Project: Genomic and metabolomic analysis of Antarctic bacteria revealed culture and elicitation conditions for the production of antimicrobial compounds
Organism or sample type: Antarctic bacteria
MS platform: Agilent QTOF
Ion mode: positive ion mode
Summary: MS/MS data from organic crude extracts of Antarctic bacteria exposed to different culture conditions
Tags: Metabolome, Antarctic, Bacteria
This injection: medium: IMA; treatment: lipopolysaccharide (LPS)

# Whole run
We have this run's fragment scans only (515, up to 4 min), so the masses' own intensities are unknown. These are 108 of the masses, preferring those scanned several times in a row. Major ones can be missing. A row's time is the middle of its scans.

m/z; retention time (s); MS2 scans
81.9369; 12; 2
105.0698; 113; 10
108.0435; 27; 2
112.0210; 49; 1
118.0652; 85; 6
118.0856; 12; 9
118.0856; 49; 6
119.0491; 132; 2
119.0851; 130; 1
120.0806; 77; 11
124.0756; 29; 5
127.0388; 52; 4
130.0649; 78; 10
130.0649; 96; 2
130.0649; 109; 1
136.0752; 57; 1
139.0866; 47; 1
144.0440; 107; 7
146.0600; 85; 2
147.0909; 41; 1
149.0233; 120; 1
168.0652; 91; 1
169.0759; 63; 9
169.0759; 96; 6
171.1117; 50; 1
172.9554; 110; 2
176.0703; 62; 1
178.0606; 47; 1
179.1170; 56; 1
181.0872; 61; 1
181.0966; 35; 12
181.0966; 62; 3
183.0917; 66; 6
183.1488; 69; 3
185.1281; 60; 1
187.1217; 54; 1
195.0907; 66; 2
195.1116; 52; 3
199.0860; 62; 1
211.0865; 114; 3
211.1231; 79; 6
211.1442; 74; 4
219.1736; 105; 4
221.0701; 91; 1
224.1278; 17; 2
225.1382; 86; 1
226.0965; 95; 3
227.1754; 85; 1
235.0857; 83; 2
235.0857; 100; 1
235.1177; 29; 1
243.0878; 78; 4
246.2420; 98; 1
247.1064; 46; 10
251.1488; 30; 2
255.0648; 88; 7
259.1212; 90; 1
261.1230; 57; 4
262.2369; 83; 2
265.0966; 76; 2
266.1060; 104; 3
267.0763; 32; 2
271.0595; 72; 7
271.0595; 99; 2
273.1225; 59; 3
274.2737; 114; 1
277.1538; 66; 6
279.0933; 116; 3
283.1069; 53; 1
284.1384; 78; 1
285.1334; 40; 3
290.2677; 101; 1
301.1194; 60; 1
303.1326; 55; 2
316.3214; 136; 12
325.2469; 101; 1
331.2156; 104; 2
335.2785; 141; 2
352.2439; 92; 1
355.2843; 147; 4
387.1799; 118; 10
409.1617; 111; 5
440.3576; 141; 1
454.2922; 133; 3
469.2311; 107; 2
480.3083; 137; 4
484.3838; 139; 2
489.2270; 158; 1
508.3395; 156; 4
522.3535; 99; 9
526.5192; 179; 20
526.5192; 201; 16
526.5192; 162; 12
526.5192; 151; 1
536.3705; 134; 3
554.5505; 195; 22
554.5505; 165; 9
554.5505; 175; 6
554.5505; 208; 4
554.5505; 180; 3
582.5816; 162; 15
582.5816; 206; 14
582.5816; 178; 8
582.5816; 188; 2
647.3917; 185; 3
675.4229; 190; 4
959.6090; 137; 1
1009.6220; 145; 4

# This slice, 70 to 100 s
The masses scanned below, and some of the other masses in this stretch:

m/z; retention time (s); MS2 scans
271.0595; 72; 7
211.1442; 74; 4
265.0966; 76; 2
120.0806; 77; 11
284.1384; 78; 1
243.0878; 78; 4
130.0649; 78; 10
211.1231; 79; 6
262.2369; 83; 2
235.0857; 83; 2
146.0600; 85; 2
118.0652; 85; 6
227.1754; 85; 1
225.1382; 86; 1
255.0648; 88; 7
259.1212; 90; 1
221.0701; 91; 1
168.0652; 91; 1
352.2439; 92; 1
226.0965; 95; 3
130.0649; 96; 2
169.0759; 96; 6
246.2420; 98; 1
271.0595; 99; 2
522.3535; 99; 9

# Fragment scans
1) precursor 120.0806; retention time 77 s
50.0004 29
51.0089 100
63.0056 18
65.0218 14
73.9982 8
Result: Ion formula C8H10N+; adduct and structure open. Confidence 0.99.

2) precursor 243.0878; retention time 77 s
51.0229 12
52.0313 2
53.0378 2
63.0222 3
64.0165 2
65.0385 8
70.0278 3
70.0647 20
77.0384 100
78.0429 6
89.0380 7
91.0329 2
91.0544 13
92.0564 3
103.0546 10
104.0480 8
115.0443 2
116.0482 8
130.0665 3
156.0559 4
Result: [M+H]+ of C12H10N4O2. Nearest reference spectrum lumichrome, c12cc(C)c(C)cc1nc1[nH]c(=O)[nH]c(=O)c1n2; the fit is partial, so an isomer is as likely.
Assigned peaks: m/z 156.0559 C9H6N3+ loss of C3H5NO2 | m/z 116.0482 C8H6N+ | m/z 104.0480 C7H6N+ | m/z 103.0546 C8H7+ | m/z 91.0544 C7H7+ | m/z 89.0380 C7H5+ | m/z 77.0384 C6H5+ | m/z 65.0385 C5H5+ | m/z 63.0222 C5H3+ | m/z 51.0229 C4H3+

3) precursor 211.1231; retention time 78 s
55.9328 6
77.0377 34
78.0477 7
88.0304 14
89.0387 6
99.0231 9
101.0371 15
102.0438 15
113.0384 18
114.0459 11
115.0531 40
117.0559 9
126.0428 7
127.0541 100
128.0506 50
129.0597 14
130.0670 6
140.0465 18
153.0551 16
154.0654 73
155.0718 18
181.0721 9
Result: Ion C14H15N2+, likely [M+H]+ of C14H14N2; structure open. Confidence 0.95.
Candidates for C14H14N2 [M+H]+, with the chance of each: 1-propyl-9H-pyrido[3,4-b]indole, CCCc1nccc2c1[nH]c1ccccc12 0.41 | none of these 0.59
Assigned peaks: m/z 154.0654 C11H8N+ loss of C3H7N | m/z 128.0506 C9H6N+ loss of C5H9N | m/z 127.0541 C10H7+ loss of C4H8N2 | m/z 115.0531 C9H7+ loss of C5H8N2 | m/z 113.0384 C9H5+ loss of C5H10N2 | m/z 101.0371 C8H5+ | m/z 89.0387 C7H5+ | m/z 77.0377 C6H5+

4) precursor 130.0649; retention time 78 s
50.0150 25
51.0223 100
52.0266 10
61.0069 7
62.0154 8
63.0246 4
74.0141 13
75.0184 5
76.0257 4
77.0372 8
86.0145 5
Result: Putatively Quinoline (C9H7N, [M+H]+): c1ccc2ncccc2c1.
Assigned peaks: m/z 77.0372 C6H5+ phenyl | m/z 51.0223 C4H3+ loss of C5H5N

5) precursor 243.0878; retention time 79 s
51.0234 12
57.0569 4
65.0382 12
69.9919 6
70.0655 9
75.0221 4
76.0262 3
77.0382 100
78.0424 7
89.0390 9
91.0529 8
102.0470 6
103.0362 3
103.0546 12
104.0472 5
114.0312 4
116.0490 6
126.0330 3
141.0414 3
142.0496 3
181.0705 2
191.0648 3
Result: Level 3: C12H10N4O2 | [M+H]+ | lumichrome or isomer | Cc1cc2nc3[nH]c(=O)[nH]c(=O)c3nc2cc1C.
Assigned peaks: m/z 116.0490 C8H6N+ | m/z 103.0546 C8H7+ | m/z 91.0529 C7H7+ | m/z 89.0390 C7H5+ | m/z 77.0382 C6H5+ | m/z 65.0382 C5H5+ | m/z 51.0234 C4H3+

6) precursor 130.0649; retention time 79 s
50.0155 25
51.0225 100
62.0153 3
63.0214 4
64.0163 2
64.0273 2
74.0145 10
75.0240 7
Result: C9H7N, seen as [M+H]+. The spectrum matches Quinoline, c1ccc2ncccc2c1 (MSI level 2).
Assigned peaks: m/z 63.0214 C5H3+ loss of C4H5N | m/z 51.0225 C4H3+ loss of C5H5N

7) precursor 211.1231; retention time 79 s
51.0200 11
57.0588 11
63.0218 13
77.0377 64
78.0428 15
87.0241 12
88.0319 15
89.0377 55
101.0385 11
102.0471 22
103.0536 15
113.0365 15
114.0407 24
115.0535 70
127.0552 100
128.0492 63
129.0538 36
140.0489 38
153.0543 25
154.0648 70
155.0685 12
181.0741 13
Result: Ion C14H15N2+, likely [M+H]+ of C14H14N2; structure open. Confidence 0.95.
Candidates for C14H14N2 [M+H]+, with the chance of each: 1-propyl-9H-pyrido[3,4-b]indole, CCCc1nccc2c1[nH]c1ccccc12 0.41 | none of these 0.59
Assigned peaks: m/z 181.0741 C12H9N2+ loss of C2H6 | m/z 154.0648 C11H8N+ loss of C3H7N | m/z 140.0489 C10H6N+ loss of C4H9N | m/z 128.0492 C9H6N+ loss of C5H9N | m/z 127.0552 C10H7+ loss of C4H8N2 | m/z 115.0535 C9H7+ loss of C5H8N2 | m/z 103.0536 C8H7+ | m/z 101.0385 C8H5+ | m/z 89.0377 C7H5+ | m/z 77.0377 C6H5+ | m/z 63.0218 C5H3+

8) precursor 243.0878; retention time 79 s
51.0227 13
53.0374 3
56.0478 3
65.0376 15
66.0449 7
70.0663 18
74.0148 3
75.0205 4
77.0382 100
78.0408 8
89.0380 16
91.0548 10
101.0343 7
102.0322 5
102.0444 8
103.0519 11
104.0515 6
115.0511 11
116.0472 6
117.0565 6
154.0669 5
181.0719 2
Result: Tentative: lumichrome (C12H10N4O2, [M+H]+), Cc1cc2nc3[nH]c(=O)[nH]c(=O)c3nc2cc1C, or a close isomer.
Assigned peaks: m/z 102.0322 C7H4N+ | m/z 101.0343 C3H5N2O2+ | m/z 91.0548 C7H7+ | m/z 89.0380 C7H5+ | m/z 77.0382 C6H5+ | m/z 65.0376 C5H5+ | m/z 51.0227 C4H3+

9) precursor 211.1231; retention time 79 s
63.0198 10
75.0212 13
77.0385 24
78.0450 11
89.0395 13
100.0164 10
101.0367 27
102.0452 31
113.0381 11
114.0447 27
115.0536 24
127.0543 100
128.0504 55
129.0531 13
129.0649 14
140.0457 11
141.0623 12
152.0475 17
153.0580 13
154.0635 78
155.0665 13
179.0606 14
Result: Ion C14H15N2+, likely [M+H]+ of C14H14N2; structure open. Confidence 0.94.
Candidates for C14H14N2 [M+H]+, with the chance of each: 1-propyl-9H-pyrido[3,4-b]indole, CCCc1nccc2c1[nH]c1ccccc12 0.41 | none of these 0.59
Assigned peaks: m/z 154.0635 C11H8N+ loss of C3H7N | m/z 152.0475 C11H6N+ loss of C3H9N | m/z 128.0504 C9H6N+ loss of C5H9N | m/z 127.0543 C10H7+ loss of C4H8N2 | m/z 115.0536 C9H7+ loss of C5H8N2 | m/z 113.0381 C9H5+ loss of C5H10N2 | m/z 101.0367 C8H5+ | m/z 89.0395 C7H5+ | m/z 77.0385 C6H5+

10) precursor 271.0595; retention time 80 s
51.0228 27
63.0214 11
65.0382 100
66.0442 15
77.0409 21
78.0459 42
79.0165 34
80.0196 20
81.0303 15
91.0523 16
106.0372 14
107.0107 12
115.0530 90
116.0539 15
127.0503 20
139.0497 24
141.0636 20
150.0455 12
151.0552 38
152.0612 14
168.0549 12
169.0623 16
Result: Ion formula C15H11O5+; adduct and structure open. Confidence 1.00.
Assigned peaks: m/z 151.0552 C12H7+ | m/z 115.0530 C9H7+ | m/z 91.0523 C7H7+ | m/z 79.0165 C5H3O+ | m/z 65.0382 C5H5+ | m/z 63.0214 C5H3+ | m/z 51.0228 C4H3+

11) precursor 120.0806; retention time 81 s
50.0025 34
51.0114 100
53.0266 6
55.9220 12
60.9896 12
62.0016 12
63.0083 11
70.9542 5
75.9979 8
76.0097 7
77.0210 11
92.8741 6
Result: Ion formula C8H10N+; adduct and structure open. Confidence 0.99.
Assigned peaks: m/z 62.0016 C4N+ loss of C4H10 | m/z 50.0025 C3N+ loss of C5H10

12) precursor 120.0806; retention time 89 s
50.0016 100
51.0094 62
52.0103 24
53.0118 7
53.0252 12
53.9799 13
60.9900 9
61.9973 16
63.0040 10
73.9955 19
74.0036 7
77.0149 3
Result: Ion formula C8H10N+; adduct and structure open. Confidence 0.99.
Assigned peaks: m/z 50.0016 C3N+ loss of C5H10

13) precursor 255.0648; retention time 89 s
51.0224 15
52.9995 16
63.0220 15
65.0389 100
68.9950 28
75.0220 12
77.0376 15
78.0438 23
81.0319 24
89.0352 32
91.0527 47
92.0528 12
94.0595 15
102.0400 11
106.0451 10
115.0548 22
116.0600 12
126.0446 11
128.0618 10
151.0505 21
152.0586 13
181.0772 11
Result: Tentatively Daidzein, O=c1c(-c2ccc(O)cc2)coc2cc(O)ccc12 or a related isomer (C15H10O4, [M+H]+). Confidence 0.55.
Candidates for C15H10O4 [M+H]+, with the chance of each: Daidzein, O=c1c(-c2ccc(O)cc2)coc2cc(O)ccc12 0.31 | none of these 0.69
Assigned peaks: m/z 115.0548 C9H7+ | m/z 91.0527 C7H7+ | m/z 81.0319 C5H5O+ | m/z 77.0376 C6H5+ | m/z 65.0389 C5H5+ | m/z 63.0220 C5H3+ | m/z 51.0224 C4H3+

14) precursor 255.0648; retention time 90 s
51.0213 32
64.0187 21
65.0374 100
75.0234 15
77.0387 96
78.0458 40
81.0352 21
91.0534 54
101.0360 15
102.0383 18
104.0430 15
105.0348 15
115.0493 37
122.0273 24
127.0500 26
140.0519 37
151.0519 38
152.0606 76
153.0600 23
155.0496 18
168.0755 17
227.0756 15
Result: Tentatively Daidzein, O=c1c(-c2ccc(O)cc2)coc2cc(O)ccc12 (C15H10O4, [M+H]+). Confidence 0.61.
Candidates for C15H10O4 [M+H]+, with the chance of each: Daidzein, O=c1c(-c2ccc(O)cc2)coc2cc(O)ccc12 0.61 | none of these 0.39
Assigned peaks: m/z 155.0496 C11H7O+ | m/z 105.0348 C7H5O+ | m/z 91.0534 C7H7+ | m/z 77.0387 C6H5+ | m/z 65.0374 C5H5+ | m/z 51.0213 C4H3+

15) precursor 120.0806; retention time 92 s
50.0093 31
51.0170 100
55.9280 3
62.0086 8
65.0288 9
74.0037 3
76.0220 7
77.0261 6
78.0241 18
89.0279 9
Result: Tentative composition C8H10N+. Some main peaks are unassigned, so the spectrum may be mixed.

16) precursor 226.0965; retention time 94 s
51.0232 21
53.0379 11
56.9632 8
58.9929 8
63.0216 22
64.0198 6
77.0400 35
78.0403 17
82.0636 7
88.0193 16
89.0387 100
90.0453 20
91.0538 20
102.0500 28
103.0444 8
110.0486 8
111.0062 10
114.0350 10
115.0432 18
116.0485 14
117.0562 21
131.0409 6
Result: Ion formula C13H12N3O+; adduct and structure open. Another ion of the same compound would help confirm this. Confidence 0.91.
Assigned peaks: m/z 116.0485 C8H6N+ | m/z 91.0538 C7H7+ | m/z 89.0387 C7H5+ | m/z 82.0636 C5H8N+ | m/z 63.0216 C5H3+ | m/z 53.0379 C4H5+ | m/z 51.0232 C4H3+

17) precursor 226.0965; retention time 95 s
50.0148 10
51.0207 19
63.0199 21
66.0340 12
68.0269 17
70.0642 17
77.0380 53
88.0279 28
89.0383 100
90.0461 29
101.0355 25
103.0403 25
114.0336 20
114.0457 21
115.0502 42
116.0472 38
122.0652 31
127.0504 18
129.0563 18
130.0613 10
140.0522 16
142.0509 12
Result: Ion formula C13H12N3O+; adduct and structure open. Another ion of the same compound would help confirm this. Confidence 0.90.
Assigned peaks: m/z 89.0383 C7H5+ | m/z 77.0380 C6H5+ | m/z 66.0340 C4H4N+

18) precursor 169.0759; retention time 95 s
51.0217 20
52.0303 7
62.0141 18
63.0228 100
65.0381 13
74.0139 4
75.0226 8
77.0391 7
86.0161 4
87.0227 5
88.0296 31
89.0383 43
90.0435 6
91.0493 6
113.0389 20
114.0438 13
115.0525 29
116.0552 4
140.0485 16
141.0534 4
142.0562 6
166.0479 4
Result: Tentatively Norharman, c1ccc2c(c1)[nH]c1cnccc12 (C11H8N2, [M+H]+). Confidence 0.53.
Candidates for C11H8N2 [M+H]+, with the chance of each: Norharman, c1ccc2c(c1)[nH]c1cnccc12 0.53 | C1=Cc2c[nH]c3cccc(c23)C=N1 0.04 | none of these 0.43
Assigned peaks: m/z 140.0485 C10H6N+ loss of CH3N | m/z 115.0525 C9H7+ loss of C2H2N2 | m/z 113.0389 C9H5+ loss of C2H4N2 | m/z 89.0383 C7H5+ loss of C4H4N2 | m/z 77.0391 C6H5+ loss of C5H4N2 | m/z 65.0381 C5H5+ | m/z 63.0228 C5H3+ | m/z 51.0217 C4H3+

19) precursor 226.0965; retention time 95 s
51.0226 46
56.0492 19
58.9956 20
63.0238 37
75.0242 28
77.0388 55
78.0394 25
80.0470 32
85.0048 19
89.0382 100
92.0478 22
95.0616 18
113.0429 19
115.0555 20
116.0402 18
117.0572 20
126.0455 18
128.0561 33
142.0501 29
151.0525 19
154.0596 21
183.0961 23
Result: Tentative composition C13H12N3O+. Another ion of the same compound would help confirm this. Confidence 0.80.
Assigned peaks: m/z 151.0525 C12H7+ loss of CH5N3O | m/z 95.0616 C5H7N2+ | m/z 92.0478 C6H6N+ | m/z 89.0382 C7H5+ | m/z 77.0388 C6H5+ | m/z 63.0238 C5H3+ | m/z 56.0492 C3H6N+ | m/z 51.0226 C4H3+

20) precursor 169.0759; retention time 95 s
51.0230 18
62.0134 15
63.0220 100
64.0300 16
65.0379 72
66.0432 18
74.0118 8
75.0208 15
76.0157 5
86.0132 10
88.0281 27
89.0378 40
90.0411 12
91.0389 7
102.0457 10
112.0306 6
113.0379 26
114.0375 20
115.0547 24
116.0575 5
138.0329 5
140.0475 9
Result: Tentatively Norharman, c1ccc2c(c1)[nH]c1cnccc12 (C11H8N2, [M+H]+). Confidence 0.52.
Candidates for C11H8N2 [M+H]+, with the chance of each: Norharman, c1ccc2c(c1)[nH]c1cnccc12 0.52 | C1=Cc2c[nH]c3cccc(c23)C=N1 0.04 | none of these 0.44
Assigned peaks: m/z 140.0475 C10H6N+ loss of CH3N | m/z 115.0547 C9H7+ loss of C2H2N2 | m/z 113.0379 C9H5+ loss of C2H4N2 | m/z 89.0378 C7H5+ loss of C4H4N2 | m/z 65.0379 C5H5+ | m/z 63.0220 C5H3+ | m/z 51.0230 C4H3+

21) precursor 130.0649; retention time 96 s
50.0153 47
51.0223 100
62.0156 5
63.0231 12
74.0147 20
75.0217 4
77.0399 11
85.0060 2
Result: Neutral formula C9H7N ([M+H]+); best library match Quinoline, SMILES c1ccc2ncccc2c1.
Assigned peaks: m/z 77.0399 C6H5+ phenyl | m/z 63.0231 C5H3+ loss of C4H5N | m/z 51.0223 C4H3+ loss of C5H5N

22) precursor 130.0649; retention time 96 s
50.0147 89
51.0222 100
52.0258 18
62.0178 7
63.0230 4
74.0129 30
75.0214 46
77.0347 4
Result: [M+H]+ of Quinoline (C9H7N); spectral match. c1ccc2ncccc2c1.
Assigned peaks: m/z 63.0230 C5H3+ loss of C4H5N | m/z 51.0222 C4H3+ loss of C5H5N

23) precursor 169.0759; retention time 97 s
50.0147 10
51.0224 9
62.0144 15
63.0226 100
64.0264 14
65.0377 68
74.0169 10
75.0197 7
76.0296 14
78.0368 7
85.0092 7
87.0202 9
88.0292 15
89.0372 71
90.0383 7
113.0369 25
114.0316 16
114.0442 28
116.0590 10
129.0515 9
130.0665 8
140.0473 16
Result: Tentatively Norharman, c1ccc2c(c1)[nH]c1cnccc12 (C11H8N2, [M+H]+). Confidence 0.52.
Candidates for C11H8N2 [M+H]+, with the chance of each: Norharman, c1ccc2c(c1)[nH]c1cnccc12 0.52 | C1=Cc2c[nH]c3cccc(c23)C=N1 0.04 | none of these 0.44
Assigned peaks: m/z 113.0369 C9H5+ loss of C2H4N2 | m/z 89.0372 C7H5+ loss of C4H4N2 | m/z 65.0377 C5H5+ | m/z 63.0226 C5H3+ | m/z 51.0224 C4H3+

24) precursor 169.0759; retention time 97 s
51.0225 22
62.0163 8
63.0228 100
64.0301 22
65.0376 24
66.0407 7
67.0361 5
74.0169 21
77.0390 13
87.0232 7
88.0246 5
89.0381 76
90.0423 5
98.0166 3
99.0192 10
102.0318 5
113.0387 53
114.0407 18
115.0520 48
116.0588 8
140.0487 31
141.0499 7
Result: Ion C11H9N2+, likely [M+H]+ of C11H8N2; structure open. Confidence 0.98.
Candidates for C11H8N2 [M+H]+, with the chance of each: Norharman, c1ccc2c(c1)[nH]c1cnccc12 0.10 | C1=Cc2c[nH]c3cccc(c23)C=N1 0.08 | none of these 0.82
Assigned peaks: m/z 140.0487 C10H6N+ loss of CH3N | m/z 113.0387 C9H5+ loss of C2H4N2 | m/z 89.0381 C7H5+ loss of C4H4N2 | m/z 77.0390 C6H5+ loss of C5H4N2 | m/z 65.0376 C5H5+ | m/z 63.0228 C5H3+ | m/z 51.0225 C4H3+

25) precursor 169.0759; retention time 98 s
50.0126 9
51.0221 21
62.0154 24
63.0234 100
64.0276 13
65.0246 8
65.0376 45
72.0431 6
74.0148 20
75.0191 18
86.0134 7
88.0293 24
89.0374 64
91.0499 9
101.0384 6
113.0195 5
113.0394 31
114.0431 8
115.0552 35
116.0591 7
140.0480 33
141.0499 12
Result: Tentatively Norharman, c1ccc2c(c1)[nH]c1cnccc12 (C11H8N2, [M+H]+). Confidence 0.53.
Candidates for C11H8N2 [M+H]+, with the chance of each: Norharman, c1ccc2c(c1)[nH]c1cnccc12 0.53 | C1=Cc2c[nH]c3cccc(c23)C=N1 0.04 | none of these 0.43
Assigned peaks: m/z 140.0480 C10H6N+ loss of CH3N | m/z 115.0552 C9H7+ loss of C2H2N2 | m/z 113.0394 C9H5+ loss of C2H4N2 | m/z 101.0384 C8H5+ loss of C3H4N2 | m/z 89.0374 C7H5+ loss of C4H4N2 | m/z 65.0376 C5H5+ | m/z 63.0234 C5H3+ | m/z 51.0221 C4H3+

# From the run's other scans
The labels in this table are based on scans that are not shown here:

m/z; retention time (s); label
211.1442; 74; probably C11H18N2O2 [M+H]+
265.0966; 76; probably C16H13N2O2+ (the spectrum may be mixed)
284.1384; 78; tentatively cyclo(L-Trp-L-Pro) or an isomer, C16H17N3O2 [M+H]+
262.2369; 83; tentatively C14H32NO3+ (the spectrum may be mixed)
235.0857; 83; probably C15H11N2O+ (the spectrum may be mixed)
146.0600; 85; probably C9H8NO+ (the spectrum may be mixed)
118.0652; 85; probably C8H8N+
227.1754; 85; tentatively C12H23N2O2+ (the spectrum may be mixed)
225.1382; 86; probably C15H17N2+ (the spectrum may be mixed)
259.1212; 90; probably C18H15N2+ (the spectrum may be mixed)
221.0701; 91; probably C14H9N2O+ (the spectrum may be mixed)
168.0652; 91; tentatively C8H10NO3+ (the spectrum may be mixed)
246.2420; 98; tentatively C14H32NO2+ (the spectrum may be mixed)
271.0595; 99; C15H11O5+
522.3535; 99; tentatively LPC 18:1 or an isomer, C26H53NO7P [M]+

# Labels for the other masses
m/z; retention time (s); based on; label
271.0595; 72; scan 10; C15H11O5+
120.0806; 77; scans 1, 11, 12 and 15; C8H10N+
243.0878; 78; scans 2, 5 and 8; tentatively lumichrome or an isomer, C12H10N4O2 [M+H]+
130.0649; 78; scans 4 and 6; putatively Quinoline, C9H7N [M+H]+
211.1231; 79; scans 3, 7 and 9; probably C14H14N2 [M+H]+
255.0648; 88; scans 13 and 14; tentatively Daidzein or an isomer, C15H10O4 [M+H]+
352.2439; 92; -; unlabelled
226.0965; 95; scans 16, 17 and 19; probably C13H12N3O+
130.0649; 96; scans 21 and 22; putatively Quinoline, C9H7N [M+H]+
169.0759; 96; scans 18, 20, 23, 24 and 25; tentatively Norharman, C11H8N2 [M+H]+